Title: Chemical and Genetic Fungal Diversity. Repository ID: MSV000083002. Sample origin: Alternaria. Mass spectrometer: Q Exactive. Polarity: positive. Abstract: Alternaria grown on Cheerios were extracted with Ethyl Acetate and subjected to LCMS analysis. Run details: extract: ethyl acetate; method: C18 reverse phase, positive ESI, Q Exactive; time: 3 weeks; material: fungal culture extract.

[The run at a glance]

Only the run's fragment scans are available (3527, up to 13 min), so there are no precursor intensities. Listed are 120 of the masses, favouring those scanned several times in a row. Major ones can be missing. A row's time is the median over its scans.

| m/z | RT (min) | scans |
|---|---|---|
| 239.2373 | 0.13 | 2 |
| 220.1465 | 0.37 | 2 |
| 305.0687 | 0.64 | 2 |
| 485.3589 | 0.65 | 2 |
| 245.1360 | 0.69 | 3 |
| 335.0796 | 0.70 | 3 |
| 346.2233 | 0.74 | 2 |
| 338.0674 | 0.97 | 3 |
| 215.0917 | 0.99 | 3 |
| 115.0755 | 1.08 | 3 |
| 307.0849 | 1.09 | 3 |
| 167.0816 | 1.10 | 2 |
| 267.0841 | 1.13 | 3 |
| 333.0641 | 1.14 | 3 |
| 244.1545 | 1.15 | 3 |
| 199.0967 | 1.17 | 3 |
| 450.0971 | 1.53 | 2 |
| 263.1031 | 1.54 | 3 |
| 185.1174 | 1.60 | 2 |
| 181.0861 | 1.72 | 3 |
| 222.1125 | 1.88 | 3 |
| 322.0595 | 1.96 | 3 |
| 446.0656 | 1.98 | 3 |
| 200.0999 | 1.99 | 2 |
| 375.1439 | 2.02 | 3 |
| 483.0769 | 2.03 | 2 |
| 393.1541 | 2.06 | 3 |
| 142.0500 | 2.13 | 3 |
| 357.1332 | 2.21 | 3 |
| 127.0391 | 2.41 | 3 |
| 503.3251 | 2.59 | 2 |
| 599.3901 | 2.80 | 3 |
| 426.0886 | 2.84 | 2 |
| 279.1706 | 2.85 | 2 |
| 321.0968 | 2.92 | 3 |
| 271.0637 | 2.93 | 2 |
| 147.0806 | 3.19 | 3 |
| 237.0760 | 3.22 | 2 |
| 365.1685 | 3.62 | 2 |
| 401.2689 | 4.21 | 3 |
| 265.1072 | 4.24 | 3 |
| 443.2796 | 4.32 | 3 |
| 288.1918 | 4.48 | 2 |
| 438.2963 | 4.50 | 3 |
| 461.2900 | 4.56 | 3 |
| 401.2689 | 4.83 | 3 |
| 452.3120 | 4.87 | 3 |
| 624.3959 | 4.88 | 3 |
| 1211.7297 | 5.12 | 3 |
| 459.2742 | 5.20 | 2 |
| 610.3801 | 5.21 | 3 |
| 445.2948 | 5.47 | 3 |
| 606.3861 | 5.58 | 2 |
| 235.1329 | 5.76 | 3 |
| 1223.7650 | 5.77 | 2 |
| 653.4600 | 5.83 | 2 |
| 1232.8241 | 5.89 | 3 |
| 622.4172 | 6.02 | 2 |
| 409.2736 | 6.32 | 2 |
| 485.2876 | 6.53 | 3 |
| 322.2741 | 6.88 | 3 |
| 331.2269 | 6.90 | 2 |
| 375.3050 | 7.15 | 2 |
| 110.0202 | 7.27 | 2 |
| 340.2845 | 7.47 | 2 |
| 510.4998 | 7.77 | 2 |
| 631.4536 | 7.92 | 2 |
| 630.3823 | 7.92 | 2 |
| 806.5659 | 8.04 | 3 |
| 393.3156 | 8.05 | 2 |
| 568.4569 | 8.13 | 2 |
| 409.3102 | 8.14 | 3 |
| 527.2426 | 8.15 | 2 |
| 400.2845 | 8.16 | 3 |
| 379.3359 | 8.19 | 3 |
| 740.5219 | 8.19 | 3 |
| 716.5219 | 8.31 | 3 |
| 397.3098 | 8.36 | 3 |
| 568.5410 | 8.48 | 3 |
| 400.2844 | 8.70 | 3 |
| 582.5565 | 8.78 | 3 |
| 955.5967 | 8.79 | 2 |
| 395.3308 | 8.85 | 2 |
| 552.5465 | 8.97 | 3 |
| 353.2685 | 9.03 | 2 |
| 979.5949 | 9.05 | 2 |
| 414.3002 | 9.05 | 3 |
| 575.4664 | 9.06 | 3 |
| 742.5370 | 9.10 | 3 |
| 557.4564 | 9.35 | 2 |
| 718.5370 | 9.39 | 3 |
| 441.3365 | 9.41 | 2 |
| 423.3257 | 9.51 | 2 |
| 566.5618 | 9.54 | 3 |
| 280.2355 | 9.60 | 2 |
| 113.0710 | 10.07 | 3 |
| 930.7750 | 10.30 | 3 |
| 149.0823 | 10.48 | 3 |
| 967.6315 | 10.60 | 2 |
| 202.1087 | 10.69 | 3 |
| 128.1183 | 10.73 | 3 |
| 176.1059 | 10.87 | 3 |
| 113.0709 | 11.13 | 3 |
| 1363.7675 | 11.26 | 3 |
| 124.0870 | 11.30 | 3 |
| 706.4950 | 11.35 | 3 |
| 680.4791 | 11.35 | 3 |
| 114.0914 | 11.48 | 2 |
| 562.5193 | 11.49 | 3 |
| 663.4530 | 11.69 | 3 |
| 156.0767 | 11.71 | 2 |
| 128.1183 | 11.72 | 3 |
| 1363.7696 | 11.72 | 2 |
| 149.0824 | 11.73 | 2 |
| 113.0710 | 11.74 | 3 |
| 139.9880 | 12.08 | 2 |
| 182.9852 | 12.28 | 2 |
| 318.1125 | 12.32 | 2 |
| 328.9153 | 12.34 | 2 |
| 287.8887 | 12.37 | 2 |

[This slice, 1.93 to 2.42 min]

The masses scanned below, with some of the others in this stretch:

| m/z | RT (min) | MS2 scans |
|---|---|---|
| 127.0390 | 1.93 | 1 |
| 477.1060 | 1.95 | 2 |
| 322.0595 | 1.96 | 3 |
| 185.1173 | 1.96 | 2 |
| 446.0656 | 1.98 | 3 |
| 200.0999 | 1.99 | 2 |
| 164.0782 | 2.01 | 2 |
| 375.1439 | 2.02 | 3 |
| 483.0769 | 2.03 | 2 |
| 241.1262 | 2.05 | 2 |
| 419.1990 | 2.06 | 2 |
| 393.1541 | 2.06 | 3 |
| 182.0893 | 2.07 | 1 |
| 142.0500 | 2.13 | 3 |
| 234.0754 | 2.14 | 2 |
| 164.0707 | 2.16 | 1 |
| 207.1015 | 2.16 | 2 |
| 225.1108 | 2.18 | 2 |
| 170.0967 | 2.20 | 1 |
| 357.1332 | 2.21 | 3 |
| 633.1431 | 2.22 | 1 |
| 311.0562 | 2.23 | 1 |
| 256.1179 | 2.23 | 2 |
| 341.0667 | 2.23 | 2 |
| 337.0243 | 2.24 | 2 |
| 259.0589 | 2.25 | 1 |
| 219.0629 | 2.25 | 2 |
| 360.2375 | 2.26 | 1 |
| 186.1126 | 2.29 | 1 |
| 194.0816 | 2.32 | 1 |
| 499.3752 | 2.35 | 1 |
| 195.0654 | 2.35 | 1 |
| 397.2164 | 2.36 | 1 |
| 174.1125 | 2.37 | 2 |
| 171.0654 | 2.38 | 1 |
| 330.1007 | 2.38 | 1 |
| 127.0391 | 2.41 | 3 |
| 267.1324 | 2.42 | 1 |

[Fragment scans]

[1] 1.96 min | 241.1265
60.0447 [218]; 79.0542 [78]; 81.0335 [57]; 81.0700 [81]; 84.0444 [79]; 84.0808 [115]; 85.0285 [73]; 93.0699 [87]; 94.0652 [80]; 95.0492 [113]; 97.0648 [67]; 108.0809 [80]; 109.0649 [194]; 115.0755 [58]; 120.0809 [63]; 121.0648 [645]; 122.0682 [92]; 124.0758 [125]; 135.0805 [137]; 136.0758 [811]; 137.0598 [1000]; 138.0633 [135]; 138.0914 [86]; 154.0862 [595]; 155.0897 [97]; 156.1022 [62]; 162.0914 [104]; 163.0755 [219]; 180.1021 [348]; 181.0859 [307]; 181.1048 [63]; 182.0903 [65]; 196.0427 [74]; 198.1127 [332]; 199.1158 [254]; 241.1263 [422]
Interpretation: The ion is C12H18NO4+. What was isolated is the M+1 isotope of that ion. (p = 0.92)

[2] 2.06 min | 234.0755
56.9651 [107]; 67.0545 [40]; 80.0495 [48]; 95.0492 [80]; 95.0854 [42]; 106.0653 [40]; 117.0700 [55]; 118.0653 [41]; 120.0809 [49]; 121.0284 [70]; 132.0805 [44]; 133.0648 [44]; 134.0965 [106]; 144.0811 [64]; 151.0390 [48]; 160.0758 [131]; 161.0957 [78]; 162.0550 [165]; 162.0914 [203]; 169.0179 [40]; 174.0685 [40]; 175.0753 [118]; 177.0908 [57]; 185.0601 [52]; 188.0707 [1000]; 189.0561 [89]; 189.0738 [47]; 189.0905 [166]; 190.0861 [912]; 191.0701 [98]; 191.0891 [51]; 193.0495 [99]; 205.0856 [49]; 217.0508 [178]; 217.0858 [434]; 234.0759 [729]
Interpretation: Tentative composition C12H12NO4+. A better scan would help confirm this. (p = 0.75).
Assigned peaks: 67.0545: C5H7+; 80.0495: C5H6N+; 95.0492: C6H7O+; 106.0653: C7H8N+; 117.0700: C9H9+; 118.0653: C8H8N+; 120.0809: C8H10N+; 121.0284: C7H5O2+; 132.0805: C9H10N+; 133.0648: C9H9O+; 134.0965: C9H12N+; 144.0811: C10H10N+; 151.0390: C8H7O3+; 160.0758: C10H10NO+; 162.0550: C9H8NO2+; 162.0914: C10H12NO+; 175.0753: C11H11O2+; 188.0707: C11H10NO2+; 190.0861: C11H12NO2+; 191.0701: C11H11O3+; 193.0495: C10H9O4+; 234.0759: C12H12NO4+ (precursor)

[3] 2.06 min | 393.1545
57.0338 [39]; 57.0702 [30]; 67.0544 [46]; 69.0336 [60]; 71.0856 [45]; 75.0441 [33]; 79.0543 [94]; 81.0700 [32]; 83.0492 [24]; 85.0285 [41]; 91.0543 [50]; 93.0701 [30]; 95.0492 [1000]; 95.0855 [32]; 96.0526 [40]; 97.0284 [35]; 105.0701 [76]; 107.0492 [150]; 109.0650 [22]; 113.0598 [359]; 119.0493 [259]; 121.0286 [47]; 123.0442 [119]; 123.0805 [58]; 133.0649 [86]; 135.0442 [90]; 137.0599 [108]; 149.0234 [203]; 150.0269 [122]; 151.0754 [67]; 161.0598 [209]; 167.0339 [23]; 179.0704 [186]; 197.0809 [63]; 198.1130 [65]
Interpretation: Tentative composition C20H25O8+. (p = 0.81).
Assigned peaks: 67.0544: C5H7+; 69.0336: C4H5O+; 71.0856: C5H11+; 79.0543: C6H7+; 85.0285: C4H5O2+; 91.0543: C7H7+; 95.0492: C6H7O+; 105.0701: C8H9+; 107.0492: C7H7O+; 113.0598: C6H9O2+; 119.0493: C8H7O+; 121.0286: C7H5O2+; 123.0442: C7H7O2+; 123.0805: C8H11O+; 133.0649: C9H9O+; 135.0442: C8H7O2+; 137.0599: C8H9O2+; 149.0234: C8H5O3+; 151.0754: C9H11O2+; 161.0598: C10H9O2+; 179.0704: C10H11O3+; 197.0809: C10H13O4+
Ranked candidates: Vermiculine, CC(=O)CC1CCC(=O)C=CC(=O)OC(CC(C)=O)CCC(=O)C=CC(=O)O1 as [M+H]+ 19%; Diplopyrone, CC(O)C1C=CC2OC(=O)C=CC2O1 as [2M+H]+ 10%; Diplobifuranylone D, CC(O)C1C=CC(C2C=CC(=O)O2)O1 as [2M+H]+ 3%; not listed 68%

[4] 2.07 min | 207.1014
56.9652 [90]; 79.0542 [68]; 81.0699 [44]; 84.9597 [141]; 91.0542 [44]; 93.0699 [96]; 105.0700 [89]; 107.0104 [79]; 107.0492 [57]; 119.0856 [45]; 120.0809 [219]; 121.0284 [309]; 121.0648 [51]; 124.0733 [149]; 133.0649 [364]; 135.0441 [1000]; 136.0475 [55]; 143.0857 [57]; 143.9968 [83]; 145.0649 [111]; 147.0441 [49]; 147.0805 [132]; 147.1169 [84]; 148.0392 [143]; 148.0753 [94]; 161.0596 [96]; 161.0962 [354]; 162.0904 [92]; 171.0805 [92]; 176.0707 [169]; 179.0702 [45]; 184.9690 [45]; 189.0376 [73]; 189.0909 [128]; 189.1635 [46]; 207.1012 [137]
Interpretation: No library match. Ranked ion formulas (unconfirmed): C12H15O3+, score 0.85. Assuming C12H15O3+: assigned product ions: 189.0909 C12H13O2+, 179.0702 C10H11O3+, 171.0805 C12H11O+, 161.0962 C11H13O+, 161.0596 C10H9O2+, 147.0805 C10H11O+, 147.0441 C9H7O2+, 145.0649 C10H9O+, 143.0857 C11H11+, 135.0441 C8H7O2+, 133.0649 C9H9O+, 121.0648 C8H9O+, 121.0284 C7H5O2+, 119.0856 C9H11+, 107.0492 C7H7O+, 105.0700 C8H9+, 93.0699 C7H9+, 91.0542 C7H7+, 81.0699 C6H9+, 79.0542 C6H7+. Precursor loses H2O to 189.0909, CH2O2 to 161.0962, C2H4O2 to 147.0805.

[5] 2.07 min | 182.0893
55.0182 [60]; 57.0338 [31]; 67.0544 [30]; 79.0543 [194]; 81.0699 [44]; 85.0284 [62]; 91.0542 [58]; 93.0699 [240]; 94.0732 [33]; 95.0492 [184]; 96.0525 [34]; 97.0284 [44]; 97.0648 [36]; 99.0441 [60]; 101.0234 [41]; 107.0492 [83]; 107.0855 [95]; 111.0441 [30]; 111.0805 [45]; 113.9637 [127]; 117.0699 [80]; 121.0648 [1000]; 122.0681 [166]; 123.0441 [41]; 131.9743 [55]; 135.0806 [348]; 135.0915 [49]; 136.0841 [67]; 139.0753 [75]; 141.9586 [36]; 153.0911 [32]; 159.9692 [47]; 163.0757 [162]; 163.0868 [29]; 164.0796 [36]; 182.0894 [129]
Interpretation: The ion is C10H13O3+. What was isolated is the M+1 isotope of that ion. (p = 0.98)

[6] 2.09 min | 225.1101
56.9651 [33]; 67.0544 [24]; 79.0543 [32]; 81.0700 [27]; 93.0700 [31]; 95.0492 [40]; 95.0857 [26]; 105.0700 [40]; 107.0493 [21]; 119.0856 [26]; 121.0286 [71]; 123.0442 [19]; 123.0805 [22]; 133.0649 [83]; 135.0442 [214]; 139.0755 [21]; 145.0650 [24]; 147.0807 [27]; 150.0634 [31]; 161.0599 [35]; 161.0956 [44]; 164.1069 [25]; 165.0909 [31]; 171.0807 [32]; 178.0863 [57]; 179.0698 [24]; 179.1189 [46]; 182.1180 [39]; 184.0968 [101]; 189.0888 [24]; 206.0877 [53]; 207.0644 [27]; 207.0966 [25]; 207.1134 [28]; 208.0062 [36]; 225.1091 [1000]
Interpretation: Tentative composition C10H18NaO4+. A better scan would help confirm this.

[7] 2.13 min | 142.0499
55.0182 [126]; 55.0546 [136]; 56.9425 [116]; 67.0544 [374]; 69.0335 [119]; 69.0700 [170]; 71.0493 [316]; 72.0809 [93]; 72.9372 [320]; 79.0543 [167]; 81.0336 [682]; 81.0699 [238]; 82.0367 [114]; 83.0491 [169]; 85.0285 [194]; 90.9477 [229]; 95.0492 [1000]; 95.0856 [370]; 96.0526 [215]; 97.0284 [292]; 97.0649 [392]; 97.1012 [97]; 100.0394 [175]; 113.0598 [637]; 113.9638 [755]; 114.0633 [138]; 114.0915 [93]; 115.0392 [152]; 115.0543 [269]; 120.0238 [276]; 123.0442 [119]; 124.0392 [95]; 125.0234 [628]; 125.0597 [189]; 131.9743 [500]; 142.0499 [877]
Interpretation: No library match. No confident formula. Precursor loses NH3 to 125.0234, HCN to 115.0392, C2H2O to 100.0394, CH3NO to 97.0284. Low-mass fragments fit 125.0234 C6H5O3+, 124.0392 C6H6NO2+, 115.0392 C5H7O3+, 100.0394 C4H6NO2+, 97.0284 C5H5O2+, 95.0492 C6H7O+, 85.0285 C4H5O2+, 83.0491 C5H7O+, 81.0336 C5H5O+, 79.0543 C6H7+, 71.0493 C4H7O+, 69.0335 C4H5O+, 67.0544 C5H7+, 55.0546 C4H7+, 55.0182 C3H3O+.

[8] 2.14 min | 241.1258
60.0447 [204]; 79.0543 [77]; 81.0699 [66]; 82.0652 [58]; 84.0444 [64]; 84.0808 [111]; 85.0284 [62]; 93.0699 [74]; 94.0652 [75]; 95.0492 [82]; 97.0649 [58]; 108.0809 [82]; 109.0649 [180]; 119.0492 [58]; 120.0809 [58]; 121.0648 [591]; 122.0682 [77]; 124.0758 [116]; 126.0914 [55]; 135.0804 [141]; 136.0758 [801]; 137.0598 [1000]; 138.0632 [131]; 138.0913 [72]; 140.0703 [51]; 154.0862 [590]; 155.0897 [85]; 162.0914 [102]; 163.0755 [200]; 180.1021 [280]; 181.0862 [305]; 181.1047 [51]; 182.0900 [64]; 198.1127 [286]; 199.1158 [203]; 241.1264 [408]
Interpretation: The ion is C12H18NO4+. What was isolated is the M+1 isotope of that ion. (p = 0.91)

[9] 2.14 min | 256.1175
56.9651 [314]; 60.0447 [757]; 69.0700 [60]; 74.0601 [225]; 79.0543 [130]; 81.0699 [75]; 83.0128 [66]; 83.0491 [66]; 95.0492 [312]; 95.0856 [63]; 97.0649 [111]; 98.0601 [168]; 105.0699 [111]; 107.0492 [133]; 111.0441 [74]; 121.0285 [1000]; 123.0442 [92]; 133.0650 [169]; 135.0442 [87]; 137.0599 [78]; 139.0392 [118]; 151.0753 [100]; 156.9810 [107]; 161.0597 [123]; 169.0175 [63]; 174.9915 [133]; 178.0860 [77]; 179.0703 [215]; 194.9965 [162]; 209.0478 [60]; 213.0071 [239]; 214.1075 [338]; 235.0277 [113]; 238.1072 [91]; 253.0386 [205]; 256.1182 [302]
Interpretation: Tentative composition C12H18NO5+. (p = 0.81).
Assigned peaks: 60.0447: C2H6NO+; 69.0700: C5H9+; 74.0601: C3H8NO+; 79.0543: C6H7+; 81.0699: C6H9+; 83.0128: C4H3O2+; 83.0491: C5H7O+; 95.0492: C6H7O+; 95.0856: C7H11+; 97.0649: C6H9O+; 98.0601: C5H8NO+; 105.0699: C8H9+; 107.0492: C7H7O+; 111.0441: C6H7O2+; 121.0285: C7H5O2+; 123.0442: C7H7O2+; 133.0650: C9H9O+; 135.0442: C8H7O2+; 137.0599: C8H9O2+; 139.0392: C7H7O3+; 151.0753: C9H11O2+; 161.0597: C10H9O2+; 178.0860: C10H12NO2+; 179.0703: C10H11O3+; 214.1075: C10H16NO4+; 238.1072: C12H16NO4+; 256.1182: C12H18NO5+ (precursor)

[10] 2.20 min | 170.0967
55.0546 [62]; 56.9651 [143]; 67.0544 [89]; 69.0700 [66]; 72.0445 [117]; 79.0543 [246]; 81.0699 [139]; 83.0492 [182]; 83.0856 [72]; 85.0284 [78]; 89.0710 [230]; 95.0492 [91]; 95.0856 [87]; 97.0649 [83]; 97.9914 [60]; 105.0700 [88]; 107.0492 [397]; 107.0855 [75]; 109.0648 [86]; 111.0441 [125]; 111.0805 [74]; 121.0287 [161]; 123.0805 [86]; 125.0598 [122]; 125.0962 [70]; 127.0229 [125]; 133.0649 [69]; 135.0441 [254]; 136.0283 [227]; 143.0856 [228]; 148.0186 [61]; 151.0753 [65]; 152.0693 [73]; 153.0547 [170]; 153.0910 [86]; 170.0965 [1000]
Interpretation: The ion is C12H12N+. A better scan would help confirm this. Much of the strong signal is not assigned to this ion.

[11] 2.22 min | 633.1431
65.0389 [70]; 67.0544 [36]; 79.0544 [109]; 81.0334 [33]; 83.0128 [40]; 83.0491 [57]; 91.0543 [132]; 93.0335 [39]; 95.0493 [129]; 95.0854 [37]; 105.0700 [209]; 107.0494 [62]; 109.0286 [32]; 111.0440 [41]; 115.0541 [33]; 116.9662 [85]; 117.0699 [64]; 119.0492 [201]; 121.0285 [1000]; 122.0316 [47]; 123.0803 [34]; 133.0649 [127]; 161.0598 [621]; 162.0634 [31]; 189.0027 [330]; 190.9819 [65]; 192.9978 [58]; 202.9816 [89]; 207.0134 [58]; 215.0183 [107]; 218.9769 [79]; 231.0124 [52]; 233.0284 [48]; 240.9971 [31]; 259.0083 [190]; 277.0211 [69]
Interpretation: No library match. Ranked ion formulas (unconfirmed): C27H30NaO16+, score 0.40; C22H34O19P+, score 0.34; C29H29O16+, score 0.22. Low-mass fragments fit 117.0699 C9H9+, 107.0494 C7H7O+, 105.0700 C8H9+, 95.0493 C6H7O+, 91.0543 C7H7+, 83.0491 C5H7O+, 79.0544 C6H7+, 65.0389 C5H5+.

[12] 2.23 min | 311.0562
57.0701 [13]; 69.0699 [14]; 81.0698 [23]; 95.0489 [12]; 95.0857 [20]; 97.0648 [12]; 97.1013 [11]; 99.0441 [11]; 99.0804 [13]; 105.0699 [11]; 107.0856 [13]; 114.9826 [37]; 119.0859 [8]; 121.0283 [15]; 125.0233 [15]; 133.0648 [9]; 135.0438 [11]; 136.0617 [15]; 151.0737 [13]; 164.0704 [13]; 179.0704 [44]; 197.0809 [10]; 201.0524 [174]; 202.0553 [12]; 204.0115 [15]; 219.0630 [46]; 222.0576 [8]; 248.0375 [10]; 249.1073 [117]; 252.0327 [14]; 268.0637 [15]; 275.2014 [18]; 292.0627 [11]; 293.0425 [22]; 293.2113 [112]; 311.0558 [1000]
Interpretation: Likely formula C12H16O6S ([M+Na]+, ion C12H16NaO6S+). Another ion of the same compound would help confirm this. (p = 0.80).
Assigned peaks: 57.0701: C4H9+; 69.0699: C5H9+; 81.0698: C6H9+; 95.0489: C6H7O+; 95.0857: C7H11+; 97.0648: C6H9O+; 97.1013: C7H13+; 99.0441: C5H7O2+; 99.0804: C6H11O+; 105.0699: C8H9+; 107.0856: C8H11+; 114.9826: C2H4NaO2S+; 119.0859: C9H11+; 121.0283: C7H5O2+; 125.0233: C6H5O3+; 133.0648: C9H9O+; 135.0438: C8H7O2+; 151.0737: C7H12NaO2+; 179.0704: C10H11O3+; 197.0809: C10H13O4+; 201.0524: C10H10NaO3+; 219.0630: C10H12NaO4+; 311.0558: C12H16NaO6S+ (precursor)

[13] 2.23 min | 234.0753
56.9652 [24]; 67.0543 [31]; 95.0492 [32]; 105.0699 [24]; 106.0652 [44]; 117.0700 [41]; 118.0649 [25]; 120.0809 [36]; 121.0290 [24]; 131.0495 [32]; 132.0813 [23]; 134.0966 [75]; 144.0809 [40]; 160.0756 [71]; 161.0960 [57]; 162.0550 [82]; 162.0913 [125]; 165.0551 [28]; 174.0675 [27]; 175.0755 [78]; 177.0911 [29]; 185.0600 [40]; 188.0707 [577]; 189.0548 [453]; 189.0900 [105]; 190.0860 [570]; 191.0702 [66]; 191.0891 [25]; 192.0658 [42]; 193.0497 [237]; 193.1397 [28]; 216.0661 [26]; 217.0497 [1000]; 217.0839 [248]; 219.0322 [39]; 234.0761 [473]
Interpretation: Tentative composition C12H12NO4+. A better scan would help confirm this. (p = 0.70).
Assigned peaks: 106.0652: C7H8N+; 117.0700: C9H9+; 134.0966: C9H12N+; 160.0756: C10H10NO+; 162.0550: C9H8NO2+; 162.0913: C10H12NO+; 175.0755: C11H11O2+; 188.0707: C11H10NO2+; 189.0548: C11H9O3+; 190.0860: C11H12NO2+; 191.0702: C11H11O3+; 192.0658: C10H10NO3+; 193.0497: C10H9O4+; 217.0497: C12H9O4+; 234.0761: C12H12NO4+ (precursor)

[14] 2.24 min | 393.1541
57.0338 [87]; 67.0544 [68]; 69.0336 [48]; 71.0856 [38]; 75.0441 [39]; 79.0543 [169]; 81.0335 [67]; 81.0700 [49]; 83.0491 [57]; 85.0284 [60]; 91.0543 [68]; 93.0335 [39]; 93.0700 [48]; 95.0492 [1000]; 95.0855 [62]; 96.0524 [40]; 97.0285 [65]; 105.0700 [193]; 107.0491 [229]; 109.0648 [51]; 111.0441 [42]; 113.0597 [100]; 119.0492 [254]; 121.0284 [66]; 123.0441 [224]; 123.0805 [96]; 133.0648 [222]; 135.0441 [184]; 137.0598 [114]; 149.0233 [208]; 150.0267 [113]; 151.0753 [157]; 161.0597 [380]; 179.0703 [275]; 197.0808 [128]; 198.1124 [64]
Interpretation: Tentative composition C20H25O8+. (p = 0.81).
Assigned peaks: 57.0338: C3H5O+; 67.0544: C5H7+; 69.0336: C4H5O+; 79.0543: C6H7+; 81.0335: C5H5O+; 81.0700: C6H9+; 83.0491: C5H7O+; 85.0284: C4H5O2+; 91.0543: C7H7+; 93.0700: C7H9+; 95.0492: C6H7O+; 95.0855: C7H11+; 97.0285: C5H5O2+; 105.0700: C8H9+; 107.0491: C7H7O+; 109.0648: C7H9O+; 111.0441: C6H7O2+; 113.0597: C6H9O2+; 119.0492: C8H7O+; 121.0284: C7H5O2+; 123.0441: C7H7O2+; 123.0805: C8H11O+; 133.0648: C9H9O+; 135.0441: C8H7O2+; 137.0598: C8H9O2+; 149.0233: C8H5O3+; 151.0753: C9H11O2+; 161.0597: C10H9O2+; 179.0703: C10H11O3+; 197.0808: C10H13O4+
Ranked candidates: Vermiculine, CC(=O)CC1CCC(=O)C=CC(=O)OC(CC(C)=O)CCC(=O)C=CC(=O)O1 as [M+H]+ 19%; Diplopyrone, CC(O)C1C=CC2OC(=O)C=CC2O1 as [2M+H]+ 10%; Diplobifuranylone D, CC(O)C1C=CC(C2C=CC(=O)O2)O1 as [2M+H]+ 3%; not listed 68%

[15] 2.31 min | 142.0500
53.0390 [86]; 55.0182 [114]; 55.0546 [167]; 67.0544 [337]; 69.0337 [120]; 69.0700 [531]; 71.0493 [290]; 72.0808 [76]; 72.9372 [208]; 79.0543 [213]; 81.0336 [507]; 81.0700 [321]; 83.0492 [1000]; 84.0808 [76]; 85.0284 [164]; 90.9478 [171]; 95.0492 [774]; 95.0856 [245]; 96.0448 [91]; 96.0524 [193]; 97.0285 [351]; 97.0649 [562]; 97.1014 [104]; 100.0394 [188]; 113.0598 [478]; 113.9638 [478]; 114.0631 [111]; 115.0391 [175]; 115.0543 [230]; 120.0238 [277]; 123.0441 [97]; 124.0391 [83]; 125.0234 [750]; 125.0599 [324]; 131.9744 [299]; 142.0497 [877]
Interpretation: The ion is C6H8NO3+.

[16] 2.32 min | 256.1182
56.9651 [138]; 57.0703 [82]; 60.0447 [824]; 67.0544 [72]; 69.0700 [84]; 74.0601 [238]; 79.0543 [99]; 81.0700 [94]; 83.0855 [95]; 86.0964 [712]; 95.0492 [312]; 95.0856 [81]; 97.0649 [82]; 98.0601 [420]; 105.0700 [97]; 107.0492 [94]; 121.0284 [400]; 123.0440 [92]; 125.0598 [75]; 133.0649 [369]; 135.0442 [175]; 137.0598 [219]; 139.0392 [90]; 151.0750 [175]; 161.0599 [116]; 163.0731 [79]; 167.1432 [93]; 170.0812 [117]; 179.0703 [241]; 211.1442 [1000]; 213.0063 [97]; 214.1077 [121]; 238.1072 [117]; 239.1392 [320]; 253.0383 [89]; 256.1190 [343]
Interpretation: Tentative composition C12H18NO5+. (p = 0.59).
Assigned peaks: 57.0703: C4H9+; 60.0447: C2H6NO+; 67.0544: C5H7+; 69.0700: C5H9+; 74.0601: C3H8NO+; 79.0543: C6H7+; 81.0700: C6H9+; 83.0855: C6H11+; 86.0964: C5H12N+; 95.0492: C6H7O+; 95.0856: C7H11+; 97.0649: C6H9O+; 98.0601: C5H8NO+; 105.0700: C8H9+; 107.0492: C7H7O+; 121.0284: C7H5O2+; 123.0440: C7H7O2+; 125.0598: C7H9O2+; 133.0649: C9H9O+; 135.0442: C8H7O2+; 137.0598: C8H9O2+; 139.0392: C7H7O3+; 151.0750: C9H11O2+; 161.0599: C10H9O2+; 170.0812: C8H12NO3+; 179.0703: C10H11O3+; 214.1077: C10H16NO4+; 238.1072: C12H16NO4+; 256.1190: C12H18NO5+ (precursor)

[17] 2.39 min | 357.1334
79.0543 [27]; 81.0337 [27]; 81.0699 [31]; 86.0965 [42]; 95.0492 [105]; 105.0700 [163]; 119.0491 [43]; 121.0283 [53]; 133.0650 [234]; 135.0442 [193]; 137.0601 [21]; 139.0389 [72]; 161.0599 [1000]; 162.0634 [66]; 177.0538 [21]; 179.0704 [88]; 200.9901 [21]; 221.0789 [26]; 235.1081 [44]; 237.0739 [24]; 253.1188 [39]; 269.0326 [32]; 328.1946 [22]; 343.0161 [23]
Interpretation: The ion is C20H21O6+. (p = 1.00).
Assigned peaks: 95.0492: C6H7O+; 105.0700: C8H9+; 119.0491: C8H7O+; 121.0283: C7H5O2+; 133.0650: C9H9O+; 135.0442: C8H7O2+; 139.0389: C7H7O3+; 161.0599: C10H9O2+; 179.0704: C10H11O3+

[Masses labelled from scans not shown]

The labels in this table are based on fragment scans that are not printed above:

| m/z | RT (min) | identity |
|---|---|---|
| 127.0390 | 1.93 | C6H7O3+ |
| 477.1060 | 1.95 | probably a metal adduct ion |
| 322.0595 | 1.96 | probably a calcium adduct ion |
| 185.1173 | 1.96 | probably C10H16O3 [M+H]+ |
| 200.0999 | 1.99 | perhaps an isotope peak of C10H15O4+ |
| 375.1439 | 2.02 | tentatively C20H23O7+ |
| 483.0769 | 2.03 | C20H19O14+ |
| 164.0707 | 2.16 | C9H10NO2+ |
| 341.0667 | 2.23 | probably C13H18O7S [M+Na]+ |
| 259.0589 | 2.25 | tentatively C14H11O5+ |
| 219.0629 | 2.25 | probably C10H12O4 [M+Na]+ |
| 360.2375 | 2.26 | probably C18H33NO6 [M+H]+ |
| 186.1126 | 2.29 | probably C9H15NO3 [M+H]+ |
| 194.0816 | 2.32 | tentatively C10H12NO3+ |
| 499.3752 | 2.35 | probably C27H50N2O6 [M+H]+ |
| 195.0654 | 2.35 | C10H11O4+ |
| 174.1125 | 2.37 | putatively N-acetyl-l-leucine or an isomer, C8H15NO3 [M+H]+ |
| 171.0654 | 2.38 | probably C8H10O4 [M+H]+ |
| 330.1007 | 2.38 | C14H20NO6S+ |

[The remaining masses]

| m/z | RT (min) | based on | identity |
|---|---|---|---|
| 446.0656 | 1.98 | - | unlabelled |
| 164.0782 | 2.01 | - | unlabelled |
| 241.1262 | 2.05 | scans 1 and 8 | perhaps an isotope peak of C12H18NO4+ |
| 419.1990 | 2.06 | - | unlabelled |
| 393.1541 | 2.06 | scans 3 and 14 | tentatively C20H25O8+ |
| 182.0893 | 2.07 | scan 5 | perhaps an isotope peak of C10H13O3+ |
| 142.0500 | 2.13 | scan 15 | probably C6H8NO3+ |
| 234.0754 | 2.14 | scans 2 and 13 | tentatively C12H12NO4+ |
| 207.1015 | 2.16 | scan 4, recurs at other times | unlabelled (perhaps background, or a peak's tail) |
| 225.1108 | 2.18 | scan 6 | tentatively C10H18NaO4+ |
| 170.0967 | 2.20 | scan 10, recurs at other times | probably C12H12N+ (the spectrum may be mixed) (perhaps background, or a peak's tail) |
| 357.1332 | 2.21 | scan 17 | C20H21O6+ |
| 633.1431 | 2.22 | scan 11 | unlabelled |
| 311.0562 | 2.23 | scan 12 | probably C12H16O6S [M+Na]+ |
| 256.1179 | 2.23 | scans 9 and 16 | tentatively C12H18NO5+ |
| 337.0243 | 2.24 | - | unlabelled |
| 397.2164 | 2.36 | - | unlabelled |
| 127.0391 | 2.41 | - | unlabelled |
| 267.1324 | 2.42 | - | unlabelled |